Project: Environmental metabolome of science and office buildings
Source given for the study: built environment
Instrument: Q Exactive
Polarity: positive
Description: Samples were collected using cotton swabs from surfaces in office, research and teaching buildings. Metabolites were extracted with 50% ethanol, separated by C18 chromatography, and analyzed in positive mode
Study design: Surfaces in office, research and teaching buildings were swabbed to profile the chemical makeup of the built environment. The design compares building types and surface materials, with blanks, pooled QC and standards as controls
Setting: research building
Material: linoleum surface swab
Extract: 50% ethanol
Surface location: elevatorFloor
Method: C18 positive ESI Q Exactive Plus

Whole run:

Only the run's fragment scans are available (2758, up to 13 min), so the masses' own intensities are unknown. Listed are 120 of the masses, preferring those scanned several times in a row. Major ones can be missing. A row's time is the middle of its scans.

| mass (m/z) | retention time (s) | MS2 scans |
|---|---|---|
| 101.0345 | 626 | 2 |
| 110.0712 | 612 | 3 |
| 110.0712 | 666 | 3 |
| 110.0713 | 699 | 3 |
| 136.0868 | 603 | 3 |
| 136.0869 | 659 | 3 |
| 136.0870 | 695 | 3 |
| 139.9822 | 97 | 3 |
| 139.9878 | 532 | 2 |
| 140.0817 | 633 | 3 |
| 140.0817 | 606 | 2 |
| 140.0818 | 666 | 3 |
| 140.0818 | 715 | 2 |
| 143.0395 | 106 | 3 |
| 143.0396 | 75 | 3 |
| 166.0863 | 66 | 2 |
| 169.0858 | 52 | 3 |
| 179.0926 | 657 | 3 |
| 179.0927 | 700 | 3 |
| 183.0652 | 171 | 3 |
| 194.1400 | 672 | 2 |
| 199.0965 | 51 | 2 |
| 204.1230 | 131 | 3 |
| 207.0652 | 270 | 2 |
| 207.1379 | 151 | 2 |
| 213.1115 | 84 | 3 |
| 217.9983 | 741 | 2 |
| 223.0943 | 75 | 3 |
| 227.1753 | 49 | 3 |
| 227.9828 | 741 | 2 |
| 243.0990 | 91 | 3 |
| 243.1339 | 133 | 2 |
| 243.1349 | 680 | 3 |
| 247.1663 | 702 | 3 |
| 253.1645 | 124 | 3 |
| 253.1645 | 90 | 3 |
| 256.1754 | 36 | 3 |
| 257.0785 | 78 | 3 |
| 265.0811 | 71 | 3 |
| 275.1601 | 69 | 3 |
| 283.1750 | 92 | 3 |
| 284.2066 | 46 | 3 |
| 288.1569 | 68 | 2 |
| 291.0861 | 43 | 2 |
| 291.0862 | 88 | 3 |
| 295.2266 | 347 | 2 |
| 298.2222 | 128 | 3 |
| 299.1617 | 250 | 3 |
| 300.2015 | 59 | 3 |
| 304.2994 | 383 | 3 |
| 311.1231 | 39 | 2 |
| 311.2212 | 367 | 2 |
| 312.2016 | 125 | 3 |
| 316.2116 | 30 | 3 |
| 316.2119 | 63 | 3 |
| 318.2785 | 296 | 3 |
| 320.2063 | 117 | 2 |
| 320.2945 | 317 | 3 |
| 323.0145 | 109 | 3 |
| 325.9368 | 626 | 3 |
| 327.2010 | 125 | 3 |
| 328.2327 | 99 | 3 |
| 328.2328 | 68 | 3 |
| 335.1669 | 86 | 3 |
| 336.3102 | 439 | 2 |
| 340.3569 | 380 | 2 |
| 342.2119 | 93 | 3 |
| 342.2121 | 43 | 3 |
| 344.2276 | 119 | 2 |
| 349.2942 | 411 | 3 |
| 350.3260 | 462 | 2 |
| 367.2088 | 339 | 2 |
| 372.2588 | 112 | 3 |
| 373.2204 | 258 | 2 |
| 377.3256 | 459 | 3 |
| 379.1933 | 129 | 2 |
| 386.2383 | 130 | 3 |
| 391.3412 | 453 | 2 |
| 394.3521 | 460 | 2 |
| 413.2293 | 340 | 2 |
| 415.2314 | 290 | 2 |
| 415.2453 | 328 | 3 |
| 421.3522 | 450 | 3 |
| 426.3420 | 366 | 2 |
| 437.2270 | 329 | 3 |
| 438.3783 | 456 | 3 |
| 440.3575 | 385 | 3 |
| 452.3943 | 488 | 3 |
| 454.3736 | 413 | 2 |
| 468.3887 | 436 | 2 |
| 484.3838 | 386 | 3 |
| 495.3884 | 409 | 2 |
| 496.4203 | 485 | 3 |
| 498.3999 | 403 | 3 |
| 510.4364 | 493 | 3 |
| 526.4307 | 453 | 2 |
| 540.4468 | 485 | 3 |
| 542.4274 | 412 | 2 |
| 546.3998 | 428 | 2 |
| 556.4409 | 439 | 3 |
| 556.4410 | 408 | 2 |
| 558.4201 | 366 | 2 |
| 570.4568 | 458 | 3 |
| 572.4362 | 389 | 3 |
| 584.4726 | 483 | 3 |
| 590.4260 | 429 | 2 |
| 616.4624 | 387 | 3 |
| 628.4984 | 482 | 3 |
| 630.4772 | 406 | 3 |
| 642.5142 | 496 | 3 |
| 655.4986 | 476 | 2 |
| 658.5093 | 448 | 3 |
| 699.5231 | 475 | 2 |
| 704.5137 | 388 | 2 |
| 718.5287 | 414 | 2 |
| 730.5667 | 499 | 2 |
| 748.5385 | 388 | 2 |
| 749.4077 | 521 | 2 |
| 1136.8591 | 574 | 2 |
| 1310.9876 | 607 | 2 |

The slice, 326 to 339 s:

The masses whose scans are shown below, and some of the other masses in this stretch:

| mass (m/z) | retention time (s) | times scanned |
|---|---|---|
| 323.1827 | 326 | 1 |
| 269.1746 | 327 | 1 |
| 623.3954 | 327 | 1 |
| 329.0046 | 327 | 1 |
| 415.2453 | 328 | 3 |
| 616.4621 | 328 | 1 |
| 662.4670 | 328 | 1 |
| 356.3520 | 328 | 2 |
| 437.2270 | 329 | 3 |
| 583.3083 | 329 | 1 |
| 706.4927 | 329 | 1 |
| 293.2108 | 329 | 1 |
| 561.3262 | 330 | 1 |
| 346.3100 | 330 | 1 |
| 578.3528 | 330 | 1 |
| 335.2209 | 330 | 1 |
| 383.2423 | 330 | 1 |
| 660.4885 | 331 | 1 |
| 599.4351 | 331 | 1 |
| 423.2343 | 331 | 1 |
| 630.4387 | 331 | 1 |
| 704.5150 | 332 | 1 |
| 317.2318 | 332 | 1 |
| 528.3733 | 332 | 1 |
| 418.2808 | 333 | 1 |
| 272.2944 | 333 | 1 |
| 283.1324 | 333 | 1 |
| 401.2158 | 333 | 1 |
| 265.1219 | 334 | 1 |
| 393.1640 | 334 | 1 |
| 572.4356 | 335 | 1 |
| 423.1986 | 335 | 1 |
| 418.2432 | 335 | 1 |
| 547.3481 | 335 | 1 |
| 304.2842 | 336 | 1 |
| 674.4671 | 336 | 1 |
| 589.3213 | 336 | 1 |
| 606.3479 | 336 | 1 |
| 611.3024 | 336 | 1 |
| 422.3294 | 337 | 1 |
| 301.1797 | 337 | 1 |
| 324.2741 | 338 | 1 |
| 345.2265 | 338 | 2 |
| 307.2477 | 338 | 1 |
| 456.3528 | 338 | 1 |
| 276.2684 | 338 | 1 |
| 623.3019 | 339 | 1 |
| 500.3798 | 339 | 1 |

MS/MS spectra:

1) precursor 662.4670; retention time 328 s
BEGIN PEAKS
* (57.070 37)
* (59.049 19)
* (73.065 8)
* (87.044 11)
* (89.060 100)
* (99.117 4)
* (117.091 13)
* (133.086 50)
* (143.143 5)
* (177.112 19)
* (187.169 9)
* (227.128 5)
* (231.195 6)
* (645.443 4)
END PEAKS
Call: Tentatively CCCCCCCOCCOCCOCCOCCOCCOCCOCCOCCOCCOCCOCCOCCO (C31H64O13, [M+NH4]+). Class: Organooxygen compounds. This scan alone may not settle the call.
Peak assignments:
57.070 C4H9+
59.049 C3H7O+
73.065 C4H9O+
87.044 C4H7O2+
89.060 C4H9O2+
99.117 C7H15+
117.091 C6H13O2+
143.143 C9H19O+
177.112 C8H17O4+
187.169 C11H23O2+
227.128 C12H19O4+
231.195 C13H27O3+
645.443 C31H65O13+ (NH3 lost)
Candidates for C31H64O13 [M+NH4]+, with the chance of each:
CCCCCCCOCCOCCOCCOCCOCCOCCOCCOCCOCCOCCOCCOCCO: 53%
none of these: 47%

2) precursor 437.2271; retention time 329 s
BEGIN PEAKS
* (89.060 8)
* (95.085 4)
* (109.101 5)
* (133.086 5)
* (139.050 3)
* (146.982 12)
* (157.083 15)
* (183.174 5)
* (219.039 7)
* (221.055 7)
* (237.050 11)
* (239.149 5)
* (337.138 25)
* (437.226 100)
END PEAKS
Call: Ion C18H39NaO8P+, likely [M+Na]+ of C18H39O8P; structure open. Class: Organic phosphoric acids and derivatives.
Peak assignments:
89.060 C4H9O2+
95.085 C7H11+
109.101 C8H13+
146.982 C2H5NaO4P+
157.083 C6H14NaO3+
183.174 C12H23O+
219.039 C6H13NaO5P+
221.055 C6H15NaO5P+
237.050 C6H15NaO6P+
337.138 C12H27NaO7P+
437.226 C18H39NaO8P+ (precursor)
Candidates for C18H39O8P [M+Na]+, with the chance of each:
bis(2-butoxyethyl) 2-(3-hydroxybutoxy)ethyl phosphate, CCCCOCCOP(=O)(OCCOCCCC)OCCOCCC(C)O: 9%
bis(2-butoxyethyl) 2-(4-hydroxybutoxy)ethyl phosphate, CCCCOCCOP(=O)(OCCOCCCC)OCCOCCCCO: 9%
none of these: 82%

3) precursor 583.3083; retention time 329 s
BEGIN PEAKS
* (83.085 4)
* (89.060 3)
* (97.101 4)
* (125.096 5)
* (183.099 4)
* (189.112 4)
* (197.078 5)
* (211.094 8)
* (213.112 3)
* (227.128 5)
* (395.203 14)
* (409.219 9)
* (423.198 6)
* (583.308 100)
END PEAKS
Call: Ion formula probably C28H48NaO11+.
Peak assignments:
83.085 C6H11+
89.060 C4H9O2+
97.101 C7H13+
125.096 C8H13O+
183.099 C8H16NaO3+
189.112 C9H17O4+
197.078 C8H14NaO4+
211.094 C9H16NaO4+
213.112 C11H17O4+
227.128 C12H19O4+
395.203 C19H32NaO7+
409.219 C20H34NaO7+
423.198 C20H32NaO8+
583.308 C28H48NaO11+ (precursor)

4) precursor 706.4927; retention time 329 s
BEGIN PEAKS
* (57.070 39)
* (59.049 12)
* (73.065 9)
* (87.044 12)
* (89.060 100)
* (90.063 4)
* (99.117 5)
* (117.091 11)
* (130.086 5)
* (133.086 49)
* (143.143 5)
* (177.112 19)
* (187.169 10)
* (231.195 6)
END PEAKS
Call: Ion C33H72NO14+, likely [M+NH4]+ of C33H68O14; structure open. Class: Organooxygen compounds.
Peak assignments:
57.070 C4H9+
59.049 C3H7O+
73.065 C4H9O+
87.044 C4H7O2+
89.060 C4H9O2+
99.117 C7H15+
117.091 C6H13O2+
143.143 C9H19O+
177.112 C8H17O4+
187.169 C11H23O2+
231.195 C13H27O3+
Candidates for C33H68O14 [M+NH4]+, with the chance of each:
CCCCCCCOCCOCCOCCOCCOCCOCCOCCOCCOCCOCCOCCOCCOCCO (in silico): 19%
none of these: 81%

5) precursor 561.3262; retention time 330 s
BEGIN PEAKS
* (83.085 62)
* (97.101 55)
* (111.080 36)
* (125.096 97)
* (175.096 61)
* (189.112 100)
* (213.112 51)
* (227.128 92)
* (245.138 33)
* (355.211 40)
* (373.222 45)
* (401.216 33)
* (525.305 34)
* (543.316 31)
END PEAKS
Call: Ion formula probably C28H49O11+.
Peak assignments:
83.085 C6H11+
97.101 C7H13+
111.080 C7H11O+
125.096 C8H13O+
175.096 C8H15O4+
189.112 C9H17O4+
213.112 C11H17O4+
227.128 C12H19O4+
245.138 C12H21O5+
355.211 C19H31O6+
373.222 C19H33O7+
401.216 C20H33O8+
525.305 C28H45O9+ (2 H2O lost)
543.316 C28H47O10+ (H2O lost)

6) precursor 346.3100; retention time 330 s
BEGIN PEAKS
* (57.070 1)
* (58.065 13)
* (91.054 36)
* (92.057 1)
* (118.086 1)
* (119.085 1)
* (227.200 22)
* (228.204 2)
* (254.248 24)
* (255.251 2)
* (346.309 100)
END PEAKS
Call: Ion C23H40NO+, likely [M]+ of C23H40NO; structure open. Class: Benzene and substituted derivatives.
Peak assignments:
58.065 C3H8N+
91.054 C7H7+
254.248 C16H32NO+ (C7H8 lost)
346.309 C23H40NO+ (precursor)
Candidates for C23H40NO [M]+, with the chance of each:
CC(=O)CCCCCCCCCCCC[N+](C)(C)Cc1ccccc1: 49%
none of these: 51%

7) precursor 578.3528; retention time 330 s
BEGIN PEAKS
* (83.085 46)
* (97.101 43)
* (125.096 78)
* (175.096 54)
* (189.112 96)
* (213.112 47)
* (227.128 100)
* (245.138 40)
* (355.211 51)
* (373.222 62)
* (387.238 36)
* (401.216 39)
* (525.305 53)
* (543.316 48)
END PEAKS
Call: Ion formula probably C28H52NO11+.
Peak assignments:
83.085 C6H11+
97.101 C7H13+
125.096 C8H13O+
175.096 C8H15O4+
189.112 C9H17O4+
213.112 C11H17O4+
227.128 C12H19O4+
245.138 C12H21O5+
355.211 C19H31O6+
373.222 C19H33O7+
387.238 C20H35O7+
401.216 C20H33O8+
525.305 C28H45O9+ (2 H2O + NH3 lost)
543.316 C28H47O10+ (H2O + NH3 lost)

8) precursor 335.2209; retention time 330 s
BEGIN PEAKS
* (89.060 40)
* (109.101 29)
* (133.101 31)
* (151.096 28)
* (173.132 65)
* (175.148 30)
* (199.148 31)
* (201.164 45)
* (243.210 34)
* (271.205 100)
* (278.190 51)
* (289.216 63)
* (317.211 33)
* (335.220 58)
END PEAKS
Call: The ion is C20H31O4+.
Peak assignments:
109.101 C8H13+
151.096 C6H15O4+
173.132 C13H17+
175.148 C13H19+
199.148 C15H19+
201.164 C15H21+
243.210 C18H27+ (C2H4O4 lost)
271.205 C19H27O+ (CH2O2 + H2O lost)
289.216 C19H29O2+ (CH2O2 lost)
317.211 C20H29O3+ (H2O lost)
335.220 C20H31O4+ (precursor)

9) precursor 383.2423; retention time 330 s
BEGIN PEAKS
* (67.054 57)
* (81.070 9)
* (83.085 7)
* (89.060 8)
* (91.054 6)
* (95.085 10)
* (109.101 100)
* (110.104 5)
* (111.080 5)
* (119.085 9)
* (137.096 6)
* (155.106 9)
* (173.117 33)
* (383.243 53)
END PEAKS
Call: Ion formula probably C21H35O6+. This ion alone may not settle the call.
Peak assignments:
67.054 C5H7+
81.070 C6H9+
83.085 C6H11+
91.054 C7H7+
95.085 C7H11+
109.101 C8H13+
111.080 C7H11O+
119.085 C9H11+
137.096 C9H13O+
155.106 C9H15O2+
173.117 C9H17O3+
383.243 C21H35O6+ (precursor)

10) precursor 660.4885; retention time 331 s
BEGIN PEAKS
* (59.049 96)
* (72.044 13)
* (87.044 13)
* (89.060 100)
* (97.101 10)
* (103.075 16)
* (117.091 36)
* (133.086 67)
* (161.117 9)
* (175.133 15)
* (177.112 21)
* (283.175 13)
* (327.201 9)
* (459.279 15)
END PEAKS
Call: Ion C32H70NO12+, likely [M+NH4]+ of C32H66O12; structure open. This scan alone may not settle the call.
Peak assignments:
59.049 C3H7O+
87.044 C4H7O2+
89.060 C4H9O2+
97.101 C7H13+
103.075 C5H11O2+
117.091 C6H13O2+
161.117 C8H17O3+
175.133 C9H19O3+
177.112 C8H17O4+
283.175 C12H27O7+
327.201 C14H31O8+
459.279 C20H43O11+

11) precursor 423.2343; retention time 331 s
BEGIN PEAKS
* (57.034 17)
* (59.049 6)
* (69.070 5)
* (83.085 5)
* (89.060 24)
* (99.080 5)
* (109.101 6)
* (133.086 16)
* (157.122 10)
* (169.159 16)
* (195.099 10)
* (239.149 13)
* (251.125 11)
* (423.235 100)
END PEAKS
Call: Ion C21H36NaO7+, likely [M+Na]+ of C21H36O7; structure open. This scan alone may not settle the call.
Peak assignments:
57.034 C3H5O+
59.049 C3H7O+
69.070 C5H9+
83.085 C6H11+
89.060 C4H9O2+
99.080 C6H11O+
109.101 C8H13+
157.122 C9H17O2+
169.159 C11H21O+
195.099 C9H16NaO3+
239.149 C10H23O6+
251.125 C12H20NaO4+
423.235 C21H36NaO7+ (precursor)

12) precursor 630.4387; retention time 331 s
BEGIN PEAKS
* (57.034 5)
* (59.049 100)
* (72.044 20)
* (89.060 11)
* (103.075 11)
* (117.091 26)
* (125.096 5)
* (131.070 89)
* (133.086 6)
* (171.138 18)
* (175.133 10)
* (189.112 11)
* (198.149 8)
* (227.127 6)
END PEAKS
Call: Ion formula probably C30H64NO12+.
Peak assignments:
57.034 C3H5O+
59.049 C3H7O+
89.060 C4H9O2+
103.075 C5H11O2+
117.091 C6H13O2+
125.096 C8H13O+
131.070 C6H11O3+
171.138 C10H19O2+
175.133 C9H19O3+
189.112 C9H17O4+
198.149 C11H20NO2+
227.127 C12H19O4+

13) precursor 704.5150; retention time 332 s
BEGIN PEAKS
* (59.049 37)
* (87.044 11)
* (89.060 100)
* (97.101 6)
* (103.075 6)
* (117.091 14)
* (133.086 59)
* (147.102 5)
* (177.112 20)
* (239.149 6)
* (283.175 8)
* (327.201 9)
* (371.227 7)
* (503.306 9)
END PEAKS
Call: Ion C34H74NO13+, likely [M+NH4]+ of C34H70O13; structure open.
Peak assignments:
59.049 C3H7O+
87.044 C4H7O2+
89.060 C4H9O2+
97.101 C7H13+
103.075 C5H11O2+
117.091 C6H13O2+
147.102 C7H15O3+
177.112 C8H17O4+
239.149 C10H23O6+
283.175 C12H27O7+
327.201 C14H31O8+
371.227 C16H35O9+
503.306 C22H47O12+
Candidates for C34H70O13 [M+NH4]+, with the chance of each:
CCCCCCCCCCC(O)COCCOCCOCCOCCOCCOCCOCCOCCOCCOCCOCCO: 8%
OCCCCCCCCCCCCOCCOCCOCCOCCOCCOCCOCCOCCOCCOCCOCCO (in silico): 6%
none of these: 86%

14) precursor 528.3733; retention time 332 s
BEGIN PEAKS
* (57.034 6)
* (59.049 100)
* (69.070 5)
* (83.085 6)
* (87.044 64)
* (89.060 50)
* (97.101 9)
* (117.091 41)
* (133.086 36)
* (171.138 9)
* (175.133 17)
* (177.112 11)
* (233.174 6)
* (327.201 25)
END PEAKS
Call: Ion formula probably C25H54NO10+. This ion alone may not settle the call.
Peak assignments:
57.034 C3H5O+
59.049 C3H7O+
69.070 C5H9+
83.085 C6H11+
87.044 C4H7O2+
89.060 C4H9O2+
97.101 C7H13+
117.091 C6H13O2+
171.138 C10H19O2+
175.133 C9H19O3+
177.112 C8H17O4+
233.174 C12H25O4+
327.201 C14H31O8+

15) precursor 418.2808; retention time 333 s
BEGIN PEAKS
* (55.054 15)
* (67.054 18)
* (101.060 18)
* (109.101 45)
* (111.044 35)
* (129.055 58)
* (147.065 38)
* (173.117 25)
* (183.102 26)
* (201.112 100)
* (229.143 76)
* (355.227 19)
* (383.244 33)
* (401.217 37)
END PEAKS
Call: Ion formula probably C21H40NO7+.
Peak assignments:
55.054 C4H7+
67.054 C5H7+
101.060 C5H9O2+
109.101 C8H13+
111.044 C6H7O2+
129.055 C6H9O3+
147.065 C6H11O4+
173.117 C9H17O3+
183.102 C10H15O3+
201.112 C10H17O4+
229.143 C12H21O4+
383.244 C21H35O6+ (H2O + NH3 lost)

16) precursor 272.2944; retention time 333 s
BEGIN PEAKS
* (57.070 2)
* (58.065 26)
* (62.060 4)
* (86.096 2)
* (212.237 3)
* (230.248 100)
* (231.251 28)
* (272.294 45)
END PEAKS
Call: Ion C17H38NO+, likely [M]+ of C17H38NO; structure open. Class: Organonitrogen compounds.
Peak assignments:
58.065 C3H8N+
230.248 C14H32NO+ (C3H6 lost)
272.294 C17H38NO+ (precursor)

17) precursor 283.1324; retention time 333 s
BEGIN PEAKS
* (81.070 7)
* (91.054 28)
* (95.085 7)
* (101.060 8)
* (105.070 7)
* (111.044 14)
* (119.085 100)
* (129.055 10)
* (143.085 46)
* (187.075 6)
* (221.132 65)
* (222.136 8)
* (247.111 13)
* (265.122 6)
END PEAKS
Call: The ion is C18H19O3+.
Peak assignments:
81.070 C6H9+
91.054 C7H7+
95.085 C7H11+
101.060 C5H9O2+
105.070 C8H9+
111.044 C6H7O2+
119.085 C9H11+
129.055 C6H9O3+
143.085 C11H11+
187.075 C12H11O2+ (C6H8O lost)
221.132 C17H17+ (CH2O3 lost)
247.111 C18H15O+ (2 H2O lost)
265.122 C18H17O2+ (H2O lost)

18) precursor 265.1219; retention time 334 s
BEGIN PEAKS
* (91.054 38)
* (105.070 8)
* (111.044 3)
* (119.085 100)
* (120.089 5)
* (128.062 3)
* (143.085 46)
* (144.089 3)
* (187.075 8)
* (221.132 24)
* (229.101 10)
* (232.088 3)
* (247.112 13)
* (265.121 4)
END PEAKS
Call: Ion formula probably C18H17O2+.
Peak assignments:
91.054 C7H7+
105.070 C8H9+
119.085 C9H11+
143.085 C11H11+
187.075 C12H11O2+ (C6H6 lost)
221.132 C17H17+ (CO2 lost)
229.101 C18H13+ (2 H2O lost)
247.112 C18H15O+ (H2O lost)
265.121 C18H17O2+ (precursor)

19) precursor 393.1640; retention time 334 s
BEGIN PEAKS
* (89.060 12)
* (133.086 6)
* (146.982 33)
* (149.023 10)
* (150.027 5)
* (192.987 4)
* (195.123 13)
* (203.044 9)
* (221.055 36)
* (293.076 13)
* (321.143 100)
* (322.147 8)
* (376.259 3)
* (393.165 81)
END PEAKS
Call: Ion C15H31NaO8P+, likely [M+Na]+ of C15H31O8P; structure open. Class: Organic phosphoric acids and derivatives.
Peak assignments:
89.060 C4H9O2+
146.982 C2H5NaO4P+
149.023 C8H5O3+
195.123 C8H19O5+
203.044 C6H13NaO4P+
221.055 C6H15NaO5P+
293.076 C9H19NaO7P+
321.143 C12H27NaO6P+ (C3H4O2 lost)
393.165 C15H31NaO8P+ (precursor)
Candidates for C15H31O8P [M+Na]+, with the chance of each:
2-[bis(2-butoxyethoxy)phosphoryloxy]ethyl formate, CCCCOCCOP(=O)(OCCOC=O)OCCOCCCC: 28%
CCCCOCCOP(=O)(OCCOCCCC)OCCC(=O)O (in silico): 13%
none of these: 59%

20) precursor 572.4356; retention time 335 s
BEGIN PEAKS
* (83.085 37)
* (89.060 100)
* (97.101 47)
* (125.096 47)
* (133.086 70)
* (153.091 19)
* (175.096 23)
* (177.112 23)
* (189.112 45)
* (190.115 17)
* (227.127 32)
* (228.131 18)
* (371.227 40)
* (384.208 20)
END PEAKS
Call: Ion formula probably C28H62NO10+.
Peak assignments:
83.085 C6H11+
89.060 C4H9O2+
97.101 C7H13+
125.096 C8H13O+
153.091 C9H13O2+
175.096 C8H15O4+
177.112 C8H17O4+
189.112 C9H17O4+
227.127 C12H19O4+
371.227 C16H35O9+
Candidates for C28H58O10 [M+NH4]+, with the chance of each:
CCCCCCCCCCOCCOCCOCCOCCOCCOCCOCCOCCOCCO: 32%
none of these: 68%

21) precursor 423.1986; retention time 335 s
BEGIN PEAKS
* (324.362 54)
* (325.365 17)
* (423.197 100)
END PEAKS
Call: Ion formula probably C20H32NaO8+. This scan alone may not settle the call.

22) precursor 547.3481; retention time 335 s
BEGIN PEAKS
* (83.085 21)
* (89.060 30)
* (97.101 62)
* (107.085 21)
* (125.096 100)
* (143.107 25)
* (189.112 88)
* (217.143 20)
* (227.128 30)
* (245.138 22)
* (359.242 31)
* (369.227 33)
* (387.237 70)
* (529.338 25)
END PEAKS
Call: Ion C28H51O10+, likely [M+H]+ of C28H50O10; structure open.
Peak assignments:
83.085 C6H11+
89.060 C4H9O2+
97.101 C7H13+
107.085 C8H11+
125.096 C8H13O+
143.107 C8H15O2+
189.112 C9H17O4+
217.143 C11H21O4+
227.128 C12H19O4+
245.138 C12H21O5+
359.242 C19H35O6+
369.227 C20H33O6+
387.237 C20H35O7+
529.338 C28H49O9+ (H2O lost)

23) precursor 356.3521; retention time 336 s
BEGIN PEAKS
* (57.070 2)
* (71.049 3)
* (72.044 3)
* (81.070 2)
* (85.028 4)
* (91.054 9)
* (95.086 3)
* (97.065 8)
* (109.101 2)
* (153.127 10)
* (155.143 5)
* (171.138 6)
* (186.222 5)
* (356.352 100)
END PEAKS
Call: The ion is C22H46NO2+.
Peak assignments:
57.070 C4H9+
71.049 C4H7O+
72.044 C3H6NO+
81.070 C6H9+
85.028 C4H5O2+
91.054 C7H7+
95.086 C7H11+
97.065 C6H9O+
109.101 C8H13+
153.127 C10H17O+
155.143 C10H19O+
171.138 C10H19O2+
186.222 C12H28N+
356.352 C22H46NO2+ (precursor)

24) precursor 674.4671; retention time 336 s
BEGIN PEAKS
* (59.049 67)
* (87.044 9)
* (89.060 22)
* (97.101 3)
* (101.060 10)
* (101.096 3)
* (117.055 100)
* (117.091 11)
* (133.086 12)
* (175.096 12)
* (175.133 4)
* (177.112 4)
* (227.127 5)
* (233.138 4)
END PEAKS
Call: Ion formula probably C32H68NO13+.
Peak assignments:
59.049 C3H7O+
87.044 C4H7O2+
89.060 C4H9O2+
101.060 C5H9O2+
117.055 C5H9O3+
117.091 C6H13O2+
175.096 C8H15O4+
227.127 C12H19O4+

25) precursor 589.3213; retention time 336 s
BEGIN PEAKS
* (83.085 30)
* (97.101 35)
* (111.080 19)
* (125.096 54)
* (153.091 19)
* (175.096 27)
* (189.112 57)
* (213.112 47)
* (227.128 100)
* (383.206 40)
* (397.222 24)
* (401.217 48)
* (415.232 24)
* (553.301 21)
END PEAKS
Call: Ion formula probably C29H49O12+.
Peak assignments:
83.085 C6H11+
97.101 C7H13+
111.080 C7H11O+
125.096 C8H13O+
153.091 C9H13O2+
175.096 C8H15O4+
189.112 C9H17O4+
213.112 C11H17O4+
227.128 C12H19O4+
383.206 C20H31O7+
397.222 C21H33O7+
401.217 C20H33O8+
415.232 C21H35O8+
553.301 C29H45O10+ (2 H2O lost)

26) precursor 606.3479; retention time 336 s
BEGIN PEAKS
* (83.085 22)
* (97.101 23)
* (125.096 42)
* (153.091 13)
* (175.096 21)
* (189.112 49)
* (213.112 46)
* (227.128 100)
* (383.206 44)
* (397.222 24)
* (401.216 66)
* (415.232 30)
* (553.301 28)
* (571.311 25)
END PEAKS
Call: Ion formula probably C29H52NO12+.
Peak assignments:
83.085 C6H11+
97.101 C7H13+
125.096 C8H13O+
153.091 C9H13O2+
175.096 C8H15O4+
189.112 C9H17O4+
213.112 C11H17O4+
227.128 C12H19O4+
383.206 C20H31O7+
397.222 C21H33O7+
401.216 C20H33O8+
415.232 C21H35O8+
553.301 C29H45O10+ (2 H2O + NH3 lost)
571.311 C29H47O11+ (H2O + NH3 lost)

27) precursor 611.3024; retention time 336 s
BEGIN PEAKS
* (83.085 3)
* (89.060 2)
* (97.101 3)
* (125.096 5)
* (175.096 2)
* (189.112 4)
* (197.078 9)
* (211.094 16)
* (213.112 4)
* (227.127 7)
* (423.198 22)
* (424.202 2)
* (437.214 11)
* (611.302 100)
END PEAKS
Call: Ion formula probably C29H48NaO12+.
Peak assignments:
83.085 C6H11+
89.060 C4H9O2+
97.101 C7H13+
125.096 C8H13O+
175.096 C8H15O4+
189.112 C9H17O4+
197.078 C8H14NaO4+
211.094 C9H16NaO4+
213.112 C11H17O4+
227.127 C12H19O4+
423.198 C20H32NaO8+
437.214 C21H34NaO8+
611.302 C29H48NaO12+ (precursor)

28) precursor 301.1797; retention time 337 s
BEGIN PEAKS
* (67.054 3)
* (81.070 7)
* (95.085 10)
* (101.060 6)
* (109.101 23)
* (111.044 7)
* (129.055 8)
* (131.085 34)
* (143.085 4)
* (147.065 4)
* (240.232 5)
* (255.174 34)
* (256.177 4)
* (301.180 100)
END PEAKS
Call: The ion is C19H25O3+. Class: Prenol lipids.
Peak assignments:
67.054 C5H7+
81.070 C6H9+
95.085 C7H11+
101.060 C5H9O2+
109.101 C8H13+
111.044 C6H7O2+
129.055 C6H9O3+
131.085 C10H11+
143.085 C11H11+
255.174 C18H23O+ (CH2O2 lost)
301.180 C19H25O3+ (precursor)

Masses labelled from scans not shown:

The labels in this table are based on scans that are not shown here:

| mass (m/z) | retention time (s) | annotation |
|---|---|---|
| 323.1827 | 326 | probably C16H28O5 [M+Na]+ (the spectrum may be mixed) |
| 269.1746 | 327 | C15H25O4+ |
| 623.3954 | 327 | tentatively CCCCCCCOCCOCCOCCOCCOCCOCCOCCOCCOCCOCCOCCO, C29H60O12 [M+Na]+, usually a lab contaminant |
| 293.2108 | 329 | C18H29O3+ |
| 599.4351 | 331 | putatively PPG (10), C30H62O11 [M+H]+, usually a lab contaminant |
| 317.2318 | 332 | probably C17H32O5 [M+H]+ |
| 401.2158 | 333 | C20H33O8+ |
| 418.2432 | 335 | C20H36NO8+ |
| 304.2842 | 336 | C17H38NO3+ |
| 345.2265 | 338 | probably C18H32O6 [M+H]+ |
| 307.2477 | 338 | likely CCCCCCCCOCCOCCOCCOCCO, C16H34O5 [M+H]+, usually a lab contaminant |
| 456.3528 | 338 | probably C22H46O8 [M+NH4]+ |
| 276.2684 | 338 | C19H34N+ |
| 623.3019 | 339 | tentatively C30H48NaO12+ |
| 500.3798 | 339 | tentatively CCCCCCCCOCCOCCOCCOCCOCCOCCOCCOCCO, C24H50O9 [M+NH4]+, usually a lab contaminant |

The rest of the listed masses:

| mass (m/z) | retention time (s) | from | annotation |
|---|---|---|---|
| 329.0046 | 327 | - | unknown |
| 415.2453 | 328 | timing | probably [M+H]+ of the molecule that gives 437.2270 (C18H39O8P) |
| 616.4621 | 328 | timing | probably [M+NH4]+ of the molecule that gives 599.4351 (putatively PPG (10)), usually a lab contaminant |
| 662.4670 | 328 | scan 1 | tentatively CCCCCCCOCCOCCOCCOCCOCCOCCOCCOCCOCCOCCOCCOCCO, C31H64O13 [M+NH4]+, usually a lab contaminant |
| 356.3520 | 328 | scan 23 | C22H46NO2+ |
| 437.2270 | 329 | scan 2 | probably C18H39O8P [M+Na]+ |
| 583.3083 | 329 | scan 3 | tentatively C28H48NaO11+ |
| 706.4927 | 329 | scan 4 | probably C33H68O14 [M+NH4]+ |
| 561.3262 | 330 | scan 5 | tentatively C28H49O11+ |
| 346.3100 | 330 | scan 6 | probably C23H40NO [M]+ |
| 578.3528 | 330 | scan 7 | tentatively C28H52NO11+ |
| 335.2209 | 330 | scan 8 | C20H31O4+ |
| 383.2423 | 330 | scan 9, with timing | probably [M+H-H2O]+ of the molecule that gives 423.2343 (C21H36O7) |
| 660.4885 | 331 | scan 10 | probably C32H66O12 [M+NH4]+ |
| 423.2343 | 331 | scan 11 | probably C21H36O7 [M+Na]+ |
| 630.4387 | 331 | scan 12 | tentatively C30H64NO12+ |
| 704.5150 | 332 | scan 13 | probably C34H70O13 [M+NH4]+ |
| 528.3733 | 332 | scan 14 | tentatively C25H54NO10+ |
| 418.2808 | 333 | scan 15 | tentatively C21H40NO7+ |
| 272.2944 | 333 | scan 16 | probably C17H38NO [M]+ |
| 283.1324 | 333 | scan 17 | C18H19O3+ |
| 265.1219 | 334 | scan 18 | tentatively C18H17O2+ |
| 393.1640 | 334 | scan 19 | probably C15H31O8P [M+Na]+ |
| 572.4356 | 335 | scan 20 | tentatively C28H62NO10+ |
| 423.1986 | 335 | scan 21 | tentatively C20H32NaO8+ |
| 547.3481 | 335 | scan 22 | probably C28H50O10 [M+H]+ |
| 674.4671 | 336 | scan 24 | tentatively C32H68NO13+ |
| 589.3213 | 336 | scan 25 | tentatively C29H49O12+ |
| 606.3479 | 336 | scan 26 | tentatively C29H52NO12+ |
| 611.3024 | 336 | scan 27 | tentatively C29H48NaO12+ |
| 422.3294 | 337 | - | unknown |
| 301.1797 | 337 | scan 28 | C19H25O3+ |
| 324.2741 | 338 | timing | probably [M+NH4]+ of the molecule that gives 307.2477 (likely CCCCCCCCOCCOCCOCCOCCO), usually a lab contaminant |

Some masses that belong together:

- At 329 s, 2 masses probably come from one molecule, C18H39O8P: 437.2270 [M+Na]+ and 415.2453 [M+H]+.
- At 331 s, 2 masses probably come from one molecule, putatively PPG (10) (C30H62O11), usually a lab contaminant: 599.4351 [M+H]+ and 616.4621 [M+NH4]+.
- At 331 s, 2 masses probably come from one molecule, C21H36O7: 423.2343 [M+Na]+ and 383.2423 [M+H-H2O]+.
- At 338 s, 2 masses probably come from one molecule, likely CCCCCCCCOCCOCCOCCOCCO (C16H34O5), usually a lab contaminant: 307.2477 [M+H]+ and 324.2741 [M+NH4]+.